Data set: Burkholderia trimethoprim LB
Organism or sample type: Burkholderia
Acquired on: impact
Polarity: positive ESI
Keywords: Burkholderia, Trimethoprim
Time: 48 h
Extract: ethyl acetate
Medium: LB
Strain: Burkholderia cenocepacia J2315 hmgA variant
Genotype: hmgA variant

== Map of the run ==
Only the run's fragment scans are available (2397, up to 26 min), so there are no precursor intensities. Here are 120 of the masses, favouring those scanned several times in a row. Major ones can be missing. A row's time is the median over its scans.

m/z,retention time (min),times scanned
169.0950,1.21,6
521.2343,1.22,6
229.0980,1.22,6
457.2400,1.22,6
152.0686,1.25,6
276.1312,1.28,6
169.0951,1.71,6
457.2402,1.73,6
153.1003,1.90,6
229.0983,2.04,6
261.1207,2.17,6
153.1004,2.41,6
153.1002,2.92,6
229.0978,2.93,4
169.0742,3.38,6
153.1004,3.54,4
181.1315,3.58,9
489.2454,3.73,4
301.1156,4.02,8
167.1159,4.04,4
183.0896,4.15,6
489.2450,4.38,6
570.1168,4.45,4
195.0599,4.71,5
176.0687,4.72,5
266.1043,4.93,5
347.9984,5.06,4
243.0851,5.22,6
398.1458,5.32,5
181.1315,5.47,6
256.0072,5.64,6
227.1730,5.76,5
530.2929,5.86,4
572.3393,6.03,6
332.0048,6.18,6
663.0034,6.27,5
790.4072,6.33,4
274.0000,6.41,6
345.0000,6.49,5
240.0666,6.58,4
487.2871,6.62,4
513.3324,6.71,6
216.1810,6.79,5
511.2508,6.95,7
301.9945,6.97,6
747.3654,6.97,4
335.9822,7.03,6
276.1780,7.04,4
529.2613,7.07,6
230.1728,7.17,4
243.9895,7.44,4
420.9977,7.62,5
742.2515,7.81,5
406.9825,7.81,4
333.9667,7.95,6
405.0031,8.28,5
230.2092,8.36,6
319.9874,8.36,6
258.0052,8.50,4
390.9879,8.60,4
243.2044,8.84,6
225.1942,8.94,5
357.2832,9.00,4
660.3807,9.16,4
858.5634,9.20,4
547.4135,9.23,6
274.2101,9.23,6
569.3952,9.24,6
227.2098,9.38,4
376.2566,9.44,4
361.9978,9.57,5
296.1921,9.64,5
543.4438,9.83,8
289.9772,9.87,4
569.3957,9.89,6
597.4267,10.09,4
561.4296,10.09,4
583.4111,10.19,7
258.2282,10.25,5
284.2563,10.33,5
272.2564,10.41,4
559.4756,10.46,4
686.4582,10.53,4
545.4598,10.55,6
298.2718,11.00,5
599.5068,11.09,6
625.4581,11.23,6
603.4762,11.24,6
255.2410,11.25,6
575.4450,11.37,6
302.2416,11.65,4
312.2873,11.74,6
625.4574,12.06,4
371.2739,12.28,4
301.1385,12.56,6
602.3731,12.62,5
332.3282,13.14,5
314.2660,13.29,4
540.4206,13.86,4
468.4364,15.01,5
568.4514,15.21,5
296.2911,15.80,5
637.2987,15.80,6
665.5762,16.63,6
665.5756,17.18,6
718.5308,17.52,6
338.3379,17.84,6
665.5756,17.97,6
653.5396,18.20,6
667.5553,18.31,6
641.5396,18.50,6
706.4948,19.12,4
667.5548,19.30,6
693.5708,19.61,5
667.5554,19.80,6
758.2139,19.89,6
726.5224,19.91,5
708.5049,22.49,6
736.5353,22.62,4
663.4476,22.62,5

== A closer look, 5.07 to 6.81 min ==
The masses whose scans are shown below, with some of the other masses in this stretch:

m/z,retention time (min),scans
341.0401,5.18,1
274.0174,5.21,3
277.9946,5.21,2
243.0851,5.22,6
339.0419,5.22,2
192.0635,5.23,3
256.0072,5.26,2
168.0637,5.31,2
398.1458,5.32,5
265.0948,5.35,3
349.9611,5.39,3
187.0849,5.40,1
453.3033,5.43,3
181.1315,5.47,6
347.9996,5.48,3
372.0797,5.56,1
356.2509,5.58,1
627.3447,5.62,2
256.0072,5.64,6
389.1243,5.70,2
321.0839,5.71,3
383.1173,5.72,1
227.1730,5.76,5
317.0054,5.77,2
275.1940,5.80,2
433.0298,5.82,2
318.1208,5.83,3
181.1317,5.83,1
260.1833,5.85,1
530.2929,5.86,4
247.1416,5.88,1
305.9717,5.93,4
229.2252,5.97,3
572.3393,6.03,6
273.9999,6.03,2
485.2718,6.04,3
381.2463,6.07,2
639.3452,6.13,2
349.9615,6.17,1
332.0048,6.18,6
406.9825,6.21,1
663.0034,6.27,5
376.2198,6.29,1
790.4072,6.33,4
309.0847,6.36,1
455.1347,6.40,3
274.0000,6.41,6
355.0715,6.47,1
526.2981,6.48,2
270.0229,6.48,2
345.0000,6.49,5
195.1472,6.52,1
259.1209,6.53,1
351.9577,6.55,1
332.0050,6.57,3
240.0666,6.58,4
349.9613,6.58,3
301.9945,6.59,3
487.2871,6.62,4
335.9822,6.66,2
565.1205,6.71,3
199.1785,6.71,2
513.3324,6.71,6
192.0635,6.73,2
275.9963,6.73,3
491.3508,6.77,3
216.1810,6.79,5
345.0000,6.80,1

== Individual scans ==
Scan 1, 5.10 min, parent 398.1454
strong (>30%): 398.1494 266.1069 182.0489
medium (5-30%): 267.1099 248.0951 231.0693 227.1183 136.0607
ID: [M+H]+ of C16H23N5O5S; best candidate, uncertain: 2-Methylthioribosyl-trans-zeatin, CSc1nc(NCC=C(C)CO)c2ncn(C3OC(CO)C(O)C3O)c2n1. (p = 0.69).
Assigned peaks: 266.1069 C11H16N5OS+; 398.1494 precursor
Structure candidates for C16H23N5O5S [M+H]+, most likely first: 2-Methylthioribosyl-trans-zeatin, CSc1nc(NCC=C(C)CO)c2ncn(C3OC(CO)C(O)C3O)c2n1, p=69%; not listed, p=31%

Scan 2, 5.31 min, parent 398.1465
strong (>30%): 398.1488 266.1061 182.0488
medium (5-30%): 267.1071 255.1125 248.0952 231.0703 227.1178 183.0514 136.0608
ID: [M+H]+ of C16H23N5O5S; best candidate, uncertain: 2-Methylthioribosyl-trans-zeatin, CSc1nc(NCC=C(C)CO)c2ncn(C3OC(CO)C(O)C3O)c2n1. (p = 0.69).
Assigned peaks: 231.0703 C11H11N4S+; 398.1488 precursor
Structure candidates for C16H23N5O5S [M+H]+, most likely first: 2-Methylthioribosyl-trans-zeatin, CSc1nc(NCC=C(C)CO)c2ncn(C3OC(CO)C(O)C3O)c2n1, p=69%; not listed, p=31%

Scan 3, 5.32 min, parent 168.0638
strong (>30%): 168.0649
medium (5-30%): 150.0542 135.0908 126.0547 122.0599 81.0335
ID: C8H10NO3+; most likely C8H9NO3 as [M+H]+. No structure assigned. (p = 0.98).
Assigned peaks: 81.0335 C5H5O+ loss of C3H5NO2; 122.0599 C7H8NO+ loss of CH2O2; 126.0547 C6H8NO2+ loss of C2H2O; 150.0542 C8H8NO2+ loss of H2O; 168.0649 precursor
Structure candidates for C8H9NO3 [M+H]+, most likely first: 2-acetyl-3-hydroxy-1-methylpyridin-4-one, CC(=O)c1c(O)c(=O)ccn1C, p=6%; Pyridoxal, Cc1ncc(CO)c(C=O)c1O, p=5%; not listed, p=89%

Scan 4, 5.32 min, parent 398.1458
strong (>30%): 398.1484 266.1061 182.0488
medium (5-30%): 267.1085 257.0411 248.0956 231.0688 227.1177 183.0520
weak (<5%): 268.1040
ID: [M+H]+ of C16H23N5O5S; best candidate, uncertain: 2-Methylthioribosyl-trans-zeatin, CSc1nc(NCC=C(C)CO)c2ncn(C3OC(CO)C(O)C3O)c2n1. (p = 0.69).
Assigned peaks: 266.1061 C11H16N5OS+; 268.1040 C10H14N5O4+; 398.1484 precursor
Structure candidates for C16H23N5O5S [M+H]+, most likely first: 2-Methylthioribosyl-trans-zeatin, CSc1nc(NCC=C(C)CO)c2ncn(C3OC(CO)C(O)C3O)c2n1, p=69%; not listed, p=31%

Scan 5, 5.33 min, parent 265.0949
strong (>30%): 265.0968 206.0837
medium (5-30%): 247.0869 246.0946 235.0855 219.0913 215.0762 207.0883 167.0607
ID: Likely Perlolyrine, OCc1ccc(-c2nccc3c2[nH]c2ccccc23)o1 (C16H12N2O2, [M+H]+). (p = 0.72).
Assigned peaks: 167.0607 C11H7N2+ loss of C5H6O2; 206.0837 C14H10N2+•; 219.0913 C15H11N2+ loss of CH2O2; 235.0855 C15H11N2O+ loss of CH2O; 247.0869 C16H11N2O+ loss of H2O; 265.0968 precursor
Structure candidates for C16H12N2O2 [M+H]+, most likely first: Perlolyrine, OCc1ccc(-c2nccc3c2[nH]c2ccccc23)o1, p=72%; not listed, p=28%

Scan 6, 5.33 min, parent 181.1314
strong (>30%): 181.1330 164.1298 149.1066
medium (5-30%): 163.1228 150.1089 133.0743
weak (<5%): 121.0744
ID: C10H17N2O+; most likely C10H16N2O as [M+H]+. No structure assigned. (p = 0.91).
Assigned peaks: 149.1066 C9H13N2+ loss of CH4O; 163.1228 C10H15N2+ loss of H2O; 164.1298 C10H16N2+•; 181.1330 precursor
Structure candidates for C10H16N2O [M+H]+, most likely first: 1-oxido-2,5-di(propan-2-yl)pyrazin-1-ium, CC(C)c1c[n+]([O-])c(C(C)C)cn1, p=36%; not listed, p=64%

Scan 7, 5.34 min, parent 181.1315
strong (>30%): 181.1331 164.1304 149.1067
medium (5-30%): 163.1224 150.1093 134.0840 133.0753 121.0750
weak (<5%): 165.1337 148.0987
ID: C10H17N2O+; most likely C10H16N2O as [M+H]+. No structure assigned. (p = 0.90).
Assigned peaks: 121.0750 C7H9N2+ loss of C3H8O; 133.0753 C8H9N2+; 149.1067 C9H13N2+ loss of CH4O; 163.1224 C10H15N2+ loss of H2O; 164.1304 C10H16N2+•; 181.1331 precursor
Structure candidates for C10H16N2O [M+H]+, most likely first: 1-oxido-2,5-di(propan-2-yl)pyrazin-1-ium, CC(C)c1c[n+]([O-])c(C(C)C)cn1, p=36%; not listed, p=64%

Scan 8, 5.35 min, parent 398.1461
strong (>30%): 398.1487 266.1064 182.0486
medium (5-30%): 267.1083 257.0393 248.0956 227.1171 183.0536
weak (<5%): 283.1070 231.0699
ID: [M+H]+ of C16H23N5O5S; best candidate, uncertain: 2-Methylthioribosyl-trans-zeatin, CSc1nc(NCC=C(C)CO)c2ncn(C3OC(CO)C(O)C3O)c2n1. (p = 0.69).
Assigned peaks: 231.0699 C11H11N4S+; 266.1064 C11H16N5OS+; 283.1070 C8H19N4O5S+; 398.1487 precursor
Structure candidates for C16H23N5O5S [M+H]+, most likely first: 2-Methylthioribosyl-trans-zeatin, CSc1nc(NCC=C(C)CO)c2ncn(C3OC(CO)C(O)C3O)c2n1, p=69%; not listed, p=31%

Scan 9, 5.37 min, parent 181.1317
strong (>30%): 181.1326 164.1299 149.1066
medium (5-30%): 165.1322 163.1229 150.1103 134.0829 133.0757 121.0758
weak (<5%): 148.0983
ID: Composition C10H17N2O+; not identified further. (p = 1.00).
Assigned peaks: 121.0758 C7H9N2+ loss of C3H8O; 133.0757 C8H9N2+; 149.1066 C9H13N2+ loss of CH4O; 163.1229 C10H15N2+ loss of H2O; 164.1299 C10H16N2+•; 181.1326 precursor

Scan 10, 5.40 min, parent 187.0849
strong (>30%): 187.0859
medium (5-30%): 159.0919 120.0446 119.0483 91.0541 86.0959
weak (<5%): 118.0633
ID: C11H11N2O+; most likely C11H10N2O as [M+H]+. No structure assigned. (p = 0.71).
Assigned peaks: 91.0541 C7H7+ loss of C4H4N2O; 119.0483 C8H7O+ loss of C3H4N2; 120.0446 C7H6NO+ loss of C4H5N; 159.0919 C10H11N2+ loss of CO; 187.0859 precursor
Structure candidates for C11H10N2O [M+H]+, most likely first: 4-(2-methylpyrimidin-4-yl)phenol, Cc1nccc(-c2ccc(O)cc2)n1, p=6%; 2-(6-methylpyrimidin-4-yl)phenol, Cc1cc(-c2ccccc2O)ncn1, p=5%; Cc1cnc(-c2ccc(O)cc2)cn1 (in silico), p=3%; not listed, p=86%

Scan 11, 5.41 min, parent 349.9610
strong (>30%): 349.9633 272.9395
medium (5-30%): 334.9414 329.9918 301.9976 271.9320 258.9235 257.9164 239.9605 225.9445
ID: Likely inorganic or metal-containing ion. (p = 0.80)

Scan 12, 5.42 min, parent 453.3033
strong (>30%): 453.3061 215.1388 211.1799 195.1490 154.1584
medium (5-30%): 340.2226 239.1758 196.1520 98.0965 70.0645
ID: C23H41N4O5+; most likely C23H40N4O5 as [M+H]+. No structure assigned. (p = 0.93).
Assigned peaks: 70.0645 C4H8N+; 98.0965 C6H12N+; 154.1584 C10H20N+; 195.1490 C11H19N2O+; 211.1799 C12H23N2O+; 215.1388 C10H19N2O3+; 239.1758 C13H23N2O2+; 340.2226 C17H30N3O4+; 453.3061 precursor

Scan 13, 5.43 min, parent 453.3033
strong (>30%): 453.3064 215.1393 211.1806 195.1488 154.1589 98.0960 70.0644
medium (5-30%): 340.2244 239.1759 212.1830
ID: C23H41N4O5+; most likely C23H40N4O5 as [M+H]+. No structure assigned. (p = 0.93).
Assigned peaks: 70.0644 C4H8N+; 98.0960 C6H12N+; 154.1589 C10H20N+; 195.1488 C11H19N2O+; 211.1806 C12H23N2O+; 215.1393 C10H19N2O3+; 239.1759 C13H23N2O2+; 453.3064 precursor

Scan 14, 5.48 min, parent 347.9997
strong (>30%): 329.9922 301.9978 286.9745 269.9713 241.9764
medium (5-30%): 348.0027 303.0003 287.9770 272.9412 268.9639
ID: Ion formula probably C12H14NO5S3+. (p = 0.74).
Assigned peaks: 241.9764 C9H8NOS3+; 268.9639 C10H7NO2S3+•; 269.9713 C10H8NO2S3+ loss of C2H6O3; 286.9745 C10H9NO3S3+•; 301.9978 C11H12NO3S3+ loss of CH2O2; 329.9922 C12H12NO4S3+ loss of H2O; 348.0027 precursor

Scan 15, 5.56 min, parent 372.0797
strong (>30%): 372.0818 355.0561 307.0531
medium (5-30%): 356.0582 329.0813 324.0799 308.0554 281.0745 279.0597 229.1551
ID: Precursor loses NH3 to 355.0561, CH4S to 324.0799. Ranked ion formulas (unconfirmed): C18H18N3O2S2+, score 0.75; C12H19N3NaO7S+, score 0.24. Top candidate: [M+H]+ of C18H17N3O2S2. Under C18H18N3O2S2+: assigned product ions: 355.0561 C18H15N2O2S2+, 324.0799 C17H14N3O2S+, 307.0531 C17H11N2O2S+, 281.0745 C16H13N2OS+, 279.0597 C16H11N2OS+. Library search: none.

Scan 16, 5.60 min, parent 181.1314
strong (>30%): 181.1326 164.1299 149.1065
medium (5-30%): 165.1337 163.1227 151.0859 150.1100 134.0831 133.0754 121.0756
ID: C10H17N2O+; most likely C10H16N2O as [M+H]+. No structure assigned. (p = 0.91).
Assigned peaks: 121.0756 C7H9N2+ loss of C3H8O; 133.0754 C8H9N2+; 149.1065 C9H13N2+ loss of CH4O; 151.0859 C8H11N2O+ loss of C2H6; 163.1227 C10H15N2+ loss of H2O; 164.1299 C10H16N2+•; 181.1326 precursor
Structure candidates for C10H16N2O [M+H]+, most likely first: 1-oxido-2,5-di(propan-2-yl)pyrazin-1-ium, CC(C)c1c[n+]([O-])c(C(C)C)cn1, p=36%; not listed, p=64%

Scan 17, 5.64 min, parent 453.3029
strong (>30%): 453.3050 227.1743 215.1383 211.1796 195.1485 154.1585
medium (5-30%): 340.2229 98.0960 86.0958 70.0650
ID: Ion formula probably C23H41N4O5+. (p = 0.70).
Assigned peaks: 70.0650 C4H8N+; 86.0958 C5H12N+; 98.0960 C6H12N+; 154.1585 C10H20N+; 195.1485 C11H19N2O+; 211.1796 C12H23N2O+; 215.1383 C10H19N2O3+; 227.1743 C12H23N2O2+; 340.2229 C17H30N3O4+; 453.3050 precursor

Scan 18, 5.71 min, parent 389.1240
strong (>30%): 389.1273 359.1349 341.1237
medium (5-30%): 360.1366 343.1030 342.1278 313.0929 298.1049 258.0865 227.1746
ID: Precursor loses CH4S to 341.1237. Formula: undetermined. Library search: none.

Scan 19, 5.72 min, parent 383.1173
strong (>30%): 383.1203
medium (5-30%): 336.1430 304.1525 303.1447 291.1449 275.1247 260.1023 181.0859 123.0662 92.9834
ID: Ranked ion formulas (unconfirmed): C16H23N4O3S2+, score 0.20. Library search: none.

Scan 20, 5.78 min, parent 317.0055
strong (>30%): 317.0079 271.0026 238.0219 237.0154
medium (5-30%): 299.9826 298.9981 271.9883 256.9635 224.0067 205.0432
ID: Precursor loses NH3 to 299.9826, H2O to 298.9981, CH2O2 to 271.0026. Formula: undetermined. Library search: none.

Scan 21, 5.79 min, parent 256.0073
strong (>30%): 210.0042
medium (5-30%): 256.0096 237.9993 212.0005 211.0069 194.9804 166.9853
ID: C10H10NO3S2+; most likely C10H9NO3S2 as [M+H]+. No structure assigned. (p = 0.99).
Assigned peaks: 210.0042 C9H8NOS2+ loss of CH2O2; 237.9993 C10H8NO2S2+ loss of H2O; 256.0096 precursor
Structure candidates for C10H9NO3S2 [M+H]+, most likely first: 2-[(6-methoxy-1,3-benzothiazol-2-yl)sulfanyl]acetic acid, COc1ccc2nc(SCC(=O)O)sc2c1, p=46%; 2-[(5-methoxy-1,3-benzothiazol-2-yl)sulfanyl]acetic acid, COc1ccc2sc(SCC(=O)O)nc2c1, p=10%; not listed, p=44%

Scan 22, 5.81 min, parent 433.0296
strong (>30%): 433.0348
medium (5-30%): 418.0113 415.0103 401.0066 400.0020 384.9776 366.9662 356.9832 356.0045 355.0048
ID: Precursor loses CH4O to 401.0066. Ranked ion formulas (unconfirmed): C13H18N2NaO9S2+, score 0.15. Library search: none.

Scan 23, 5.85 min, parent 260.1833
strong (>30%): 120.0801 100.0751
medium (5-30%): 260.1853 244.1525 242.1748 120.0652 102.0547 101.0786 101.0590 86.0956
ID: Composition C13H26NO4+; not identified further. (p = 1.00).
Assigned peaks: 86.0956 C5H12N+; 100.0751 C5H10NO+; 101.0590 C5H9O2+; 102.0547 C4H8NO2+; 120.0652 C4H10NO3+; 120.0801 C8H10N+; 242.1748 C13H24NO3+ loss of H2O; 260.1853 precursor

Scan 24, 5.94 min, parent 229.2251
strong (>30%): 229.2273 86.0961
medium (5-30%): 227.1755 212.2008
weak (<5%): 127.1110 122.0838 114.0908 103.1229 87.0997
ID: [M+H]+ of C13H28N2O; a weak lead is N-(5-aminopentyl)octanamide, CCCCCCCC(=O)NCCCCCN or something close to it. This structure is predicted, not taken from a compound database. (p = 0.71). Class: Carboximidic acids and derivatives.
Assigned peaks: 86.0961 C5H12N+; 103.1229 C5H15N2+; 114.0908 C6H12NO+; 127.1110 C8H15O+; 212.2008 C13H26NO+ loss of NH3; 229.2273 precursor

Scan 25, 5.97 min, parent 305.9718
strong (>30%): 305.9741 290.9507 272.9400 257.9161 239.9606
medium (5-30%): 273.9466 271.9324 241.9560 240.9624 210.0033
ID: Likely inorganic or metal-containing ion. (p = 0.80)

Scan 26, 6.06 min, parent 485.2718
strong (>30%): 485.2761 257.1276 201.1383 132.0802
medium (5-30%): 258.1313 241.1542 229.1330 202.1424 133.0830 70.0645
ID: C26H37N4O5+; most likely C26H36N4O5 as [M+H]+. No structure assigned. (p = 0.93). Class: Carboxylic acids and derivatives.
Assigned peaks: 70.0645 C4H8N+; 132.0802 C9H10N+; 201.1383 C13H17N2+; 229.1330 C14H17N2O+; 241.1542 C12H21N2O3+; 257.1276 C15H17N2O2+; 485.2761 precursor

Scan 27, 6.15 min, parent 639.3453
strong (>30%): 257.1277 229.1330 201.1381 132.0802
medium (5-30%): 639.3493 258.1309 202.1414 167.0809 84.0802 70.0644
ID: C33H47N6O7+; most likely C33H46N6O7 as [M+H]+. No structure assigned. (p = 0.95).
Assigned peaks: 70.0644 C4H8N+; 84.0802 C5H10N+; 132.0802 C9H10N+; 167.0809 C8H11N2O2+; 201.1381 C13H17N2+; 229.1330 C14H17N2O+; 257.1277 C15H17N2O2+; 639.3493 precursor

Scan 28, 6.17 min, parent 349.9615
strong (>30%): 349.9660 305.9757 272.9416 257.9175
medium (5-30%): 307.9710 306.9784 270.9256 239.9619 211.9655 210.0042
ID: Likely inorganic or metal-containing ion. (p = 0.80)

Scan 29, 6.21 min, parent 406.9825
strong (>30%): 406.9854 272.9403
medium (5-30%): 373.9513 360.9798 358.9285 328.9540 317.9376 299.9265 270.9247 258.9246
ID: Likely inorganic or metal-containing ion. (p = 0.65)

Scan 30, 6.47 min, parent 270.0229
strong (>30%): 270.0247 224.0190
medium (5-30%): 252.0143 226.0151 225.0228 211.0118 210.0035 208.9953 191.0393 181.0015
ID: Precursor loses H2O to 252.0143, CH2O2 to 224.0190. Ranked ion formulas (unconfirmed): C10H8NO8+, score 0.68; C11H12NO3S2+, score 0.30. Top candidate: [M+H]+ of C10H7NO8. Under C10H8NO8+: assigned ions: 252.0143 C10H6NO7+, 224.0190 C9H6NO6+. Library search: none.

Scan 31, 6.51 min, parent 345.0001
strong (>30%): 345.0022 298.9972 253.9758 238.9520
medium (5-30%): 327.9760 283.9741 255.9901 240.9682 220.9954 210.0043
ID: Precursor loses NH3 to 327.9760, CH2O2 to 298.9972. Ranked ion formulas (unconfirmed): C13H11Cl2N2O5+, score 0.49; C12H11ClN2O6P+, score 0.34. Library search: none.

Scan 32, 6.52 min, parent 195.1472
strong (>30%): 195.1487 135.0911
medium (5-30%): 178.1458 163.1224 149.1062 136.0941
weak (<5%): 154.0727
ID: Composition C11H19N2O+; not identified further. (p = 1.00).
Assigned peaks: 135.0911 C8H11N2+ loss of C3H8O; 163.1224 C10H15N2+ loss of CH4O; 178.1458 C11H18N2+•; 195.1487 precursor

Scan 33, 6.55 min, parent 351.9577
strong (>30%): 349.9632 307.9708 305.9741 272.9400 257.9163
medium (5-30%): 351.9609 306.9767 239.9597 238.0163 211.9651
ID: Likely inorganic or metal-containing ion. (p = 0.65)

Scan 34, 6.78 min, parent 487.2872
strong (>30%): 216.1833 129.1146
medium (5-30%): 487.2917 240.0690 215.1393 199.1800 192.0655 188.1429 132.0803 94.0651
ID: C26H39N4O5+; most likely C26H38N4O5 as [M+H]+. No structure assigned. A better scan would help confirm this. (p = 0.70).
Assigned peaks: 94.0651 C6H8N+; 132.0803 C9H10N+; 188.1429 C13H18N+; 192.0655 C10H10NO3+; 199.1800 C11H23N2O+; 215.1393 C10H19N2O3+; 487.2917 precursor

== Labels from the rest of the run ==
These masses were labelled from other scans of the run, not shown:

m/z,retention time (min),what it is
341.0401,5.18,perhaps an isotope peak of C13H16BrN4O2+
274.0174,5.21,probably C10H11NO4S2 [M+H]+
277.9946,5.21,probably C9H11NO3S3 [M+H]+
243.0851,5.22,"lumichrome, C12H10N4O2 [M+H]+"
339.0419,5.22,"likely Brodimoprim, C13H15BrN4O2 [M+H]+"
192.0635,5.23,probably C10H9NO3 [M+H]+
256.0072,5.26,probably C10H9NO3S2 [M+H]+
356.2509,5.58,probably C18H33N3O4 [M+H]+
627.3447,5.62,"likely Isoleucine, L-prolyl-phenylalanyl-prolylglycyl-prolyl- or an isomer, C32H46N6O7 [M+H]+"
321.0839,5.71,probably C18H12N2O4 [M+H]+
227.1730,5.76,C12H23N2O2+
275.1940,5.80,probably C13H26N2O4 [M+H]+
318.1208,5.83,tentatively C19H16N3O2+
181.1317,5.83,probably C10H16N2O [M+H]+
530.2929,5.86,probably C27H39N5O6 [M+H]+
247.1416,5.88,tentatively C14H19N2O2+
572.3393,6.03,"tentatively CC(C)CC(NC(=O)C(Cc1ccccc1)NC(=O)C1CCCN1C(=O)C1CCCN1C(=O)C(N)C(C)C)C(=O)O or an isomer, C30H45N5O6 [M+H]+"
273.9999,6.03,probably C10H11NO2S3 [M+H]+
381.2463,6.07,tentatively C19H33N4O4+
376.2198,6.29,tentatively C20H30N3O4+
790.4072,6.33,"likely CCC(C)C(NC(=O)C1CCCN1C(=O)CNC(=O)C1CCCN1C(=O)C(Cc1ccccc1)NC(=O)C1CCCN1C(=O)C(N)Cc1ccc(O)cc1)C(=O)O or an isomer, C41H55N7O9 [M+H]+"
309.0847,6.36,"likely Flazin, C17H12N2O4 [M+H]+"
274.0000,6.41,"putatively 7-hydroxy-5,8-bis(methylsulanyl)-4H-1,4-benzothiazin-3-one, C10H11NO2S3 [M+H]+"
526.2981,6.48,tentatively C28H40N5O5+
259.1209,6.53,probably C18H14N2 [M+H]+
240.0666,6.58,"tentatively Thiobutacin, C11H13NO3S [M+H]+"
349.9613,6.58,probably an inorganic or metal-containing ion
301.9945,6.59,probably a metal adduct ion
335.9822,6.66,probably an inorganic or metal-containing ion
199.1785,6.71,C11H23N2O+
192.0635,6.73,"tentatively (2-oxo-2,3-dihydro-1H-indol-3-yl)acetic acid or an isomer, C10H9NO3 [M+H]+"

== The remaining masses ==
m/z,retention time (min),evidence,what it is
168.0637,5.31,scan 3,probably C8H9NO3 [M+H]+
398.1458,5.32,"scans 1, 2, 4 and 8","tentatively 2-Methylthioribosyl-trans-zeatin, C16H23N5O5S [M+H]+"
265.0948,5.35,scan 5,"likely Perlolyrine, C16H12N2O2 [M+H]+"
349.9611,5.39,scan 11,probably an inorganic or metal-containing ion
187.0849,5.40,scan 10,probably C11H10N2O [M+H]+
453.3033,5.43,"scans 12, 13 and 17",probably C23H40N4O5 [M+H]+
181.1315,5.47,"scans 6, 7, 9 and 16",probably C10H16N2O [M+H]+
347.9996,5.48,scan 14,tentatively C12H14NO5S3+
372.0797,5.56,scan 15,unknown
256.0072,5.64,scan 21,probably C10H9NO3S2 [M+H]+
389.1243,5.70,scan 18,unknown
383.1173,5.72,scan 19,unknown
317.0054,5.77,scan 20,unknown
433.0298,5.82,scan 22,unknown
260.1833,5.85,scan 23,C13H26NO4+
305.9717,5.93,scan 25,probably an inorganic or metal-containing ion
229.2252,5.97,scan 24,"tentatively N-(5-aminopentyl)octanamide or an isomer, C13H28N2O [M+H]+"
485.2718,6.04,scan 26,probably C26H36N4O5 [M+H]+
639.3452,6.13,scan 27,probably C33H46N6O7 [M+H]+
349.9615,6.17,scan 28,probably an inorganic or metal-containing ion
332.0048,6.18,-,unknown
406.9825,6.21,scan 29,probably an inorganic or metal-containing ion
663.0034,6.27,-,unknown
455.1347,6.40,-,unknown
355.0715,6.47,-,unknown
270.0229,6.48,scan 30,unknown
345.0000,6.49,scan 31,unknown
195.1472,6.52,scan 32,C11H19N2O+
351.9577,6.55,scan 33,probably an inorganic or metal-containing ion
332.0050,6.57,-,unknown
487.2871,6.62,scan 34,probably C26H38N4O5 [M+H]+
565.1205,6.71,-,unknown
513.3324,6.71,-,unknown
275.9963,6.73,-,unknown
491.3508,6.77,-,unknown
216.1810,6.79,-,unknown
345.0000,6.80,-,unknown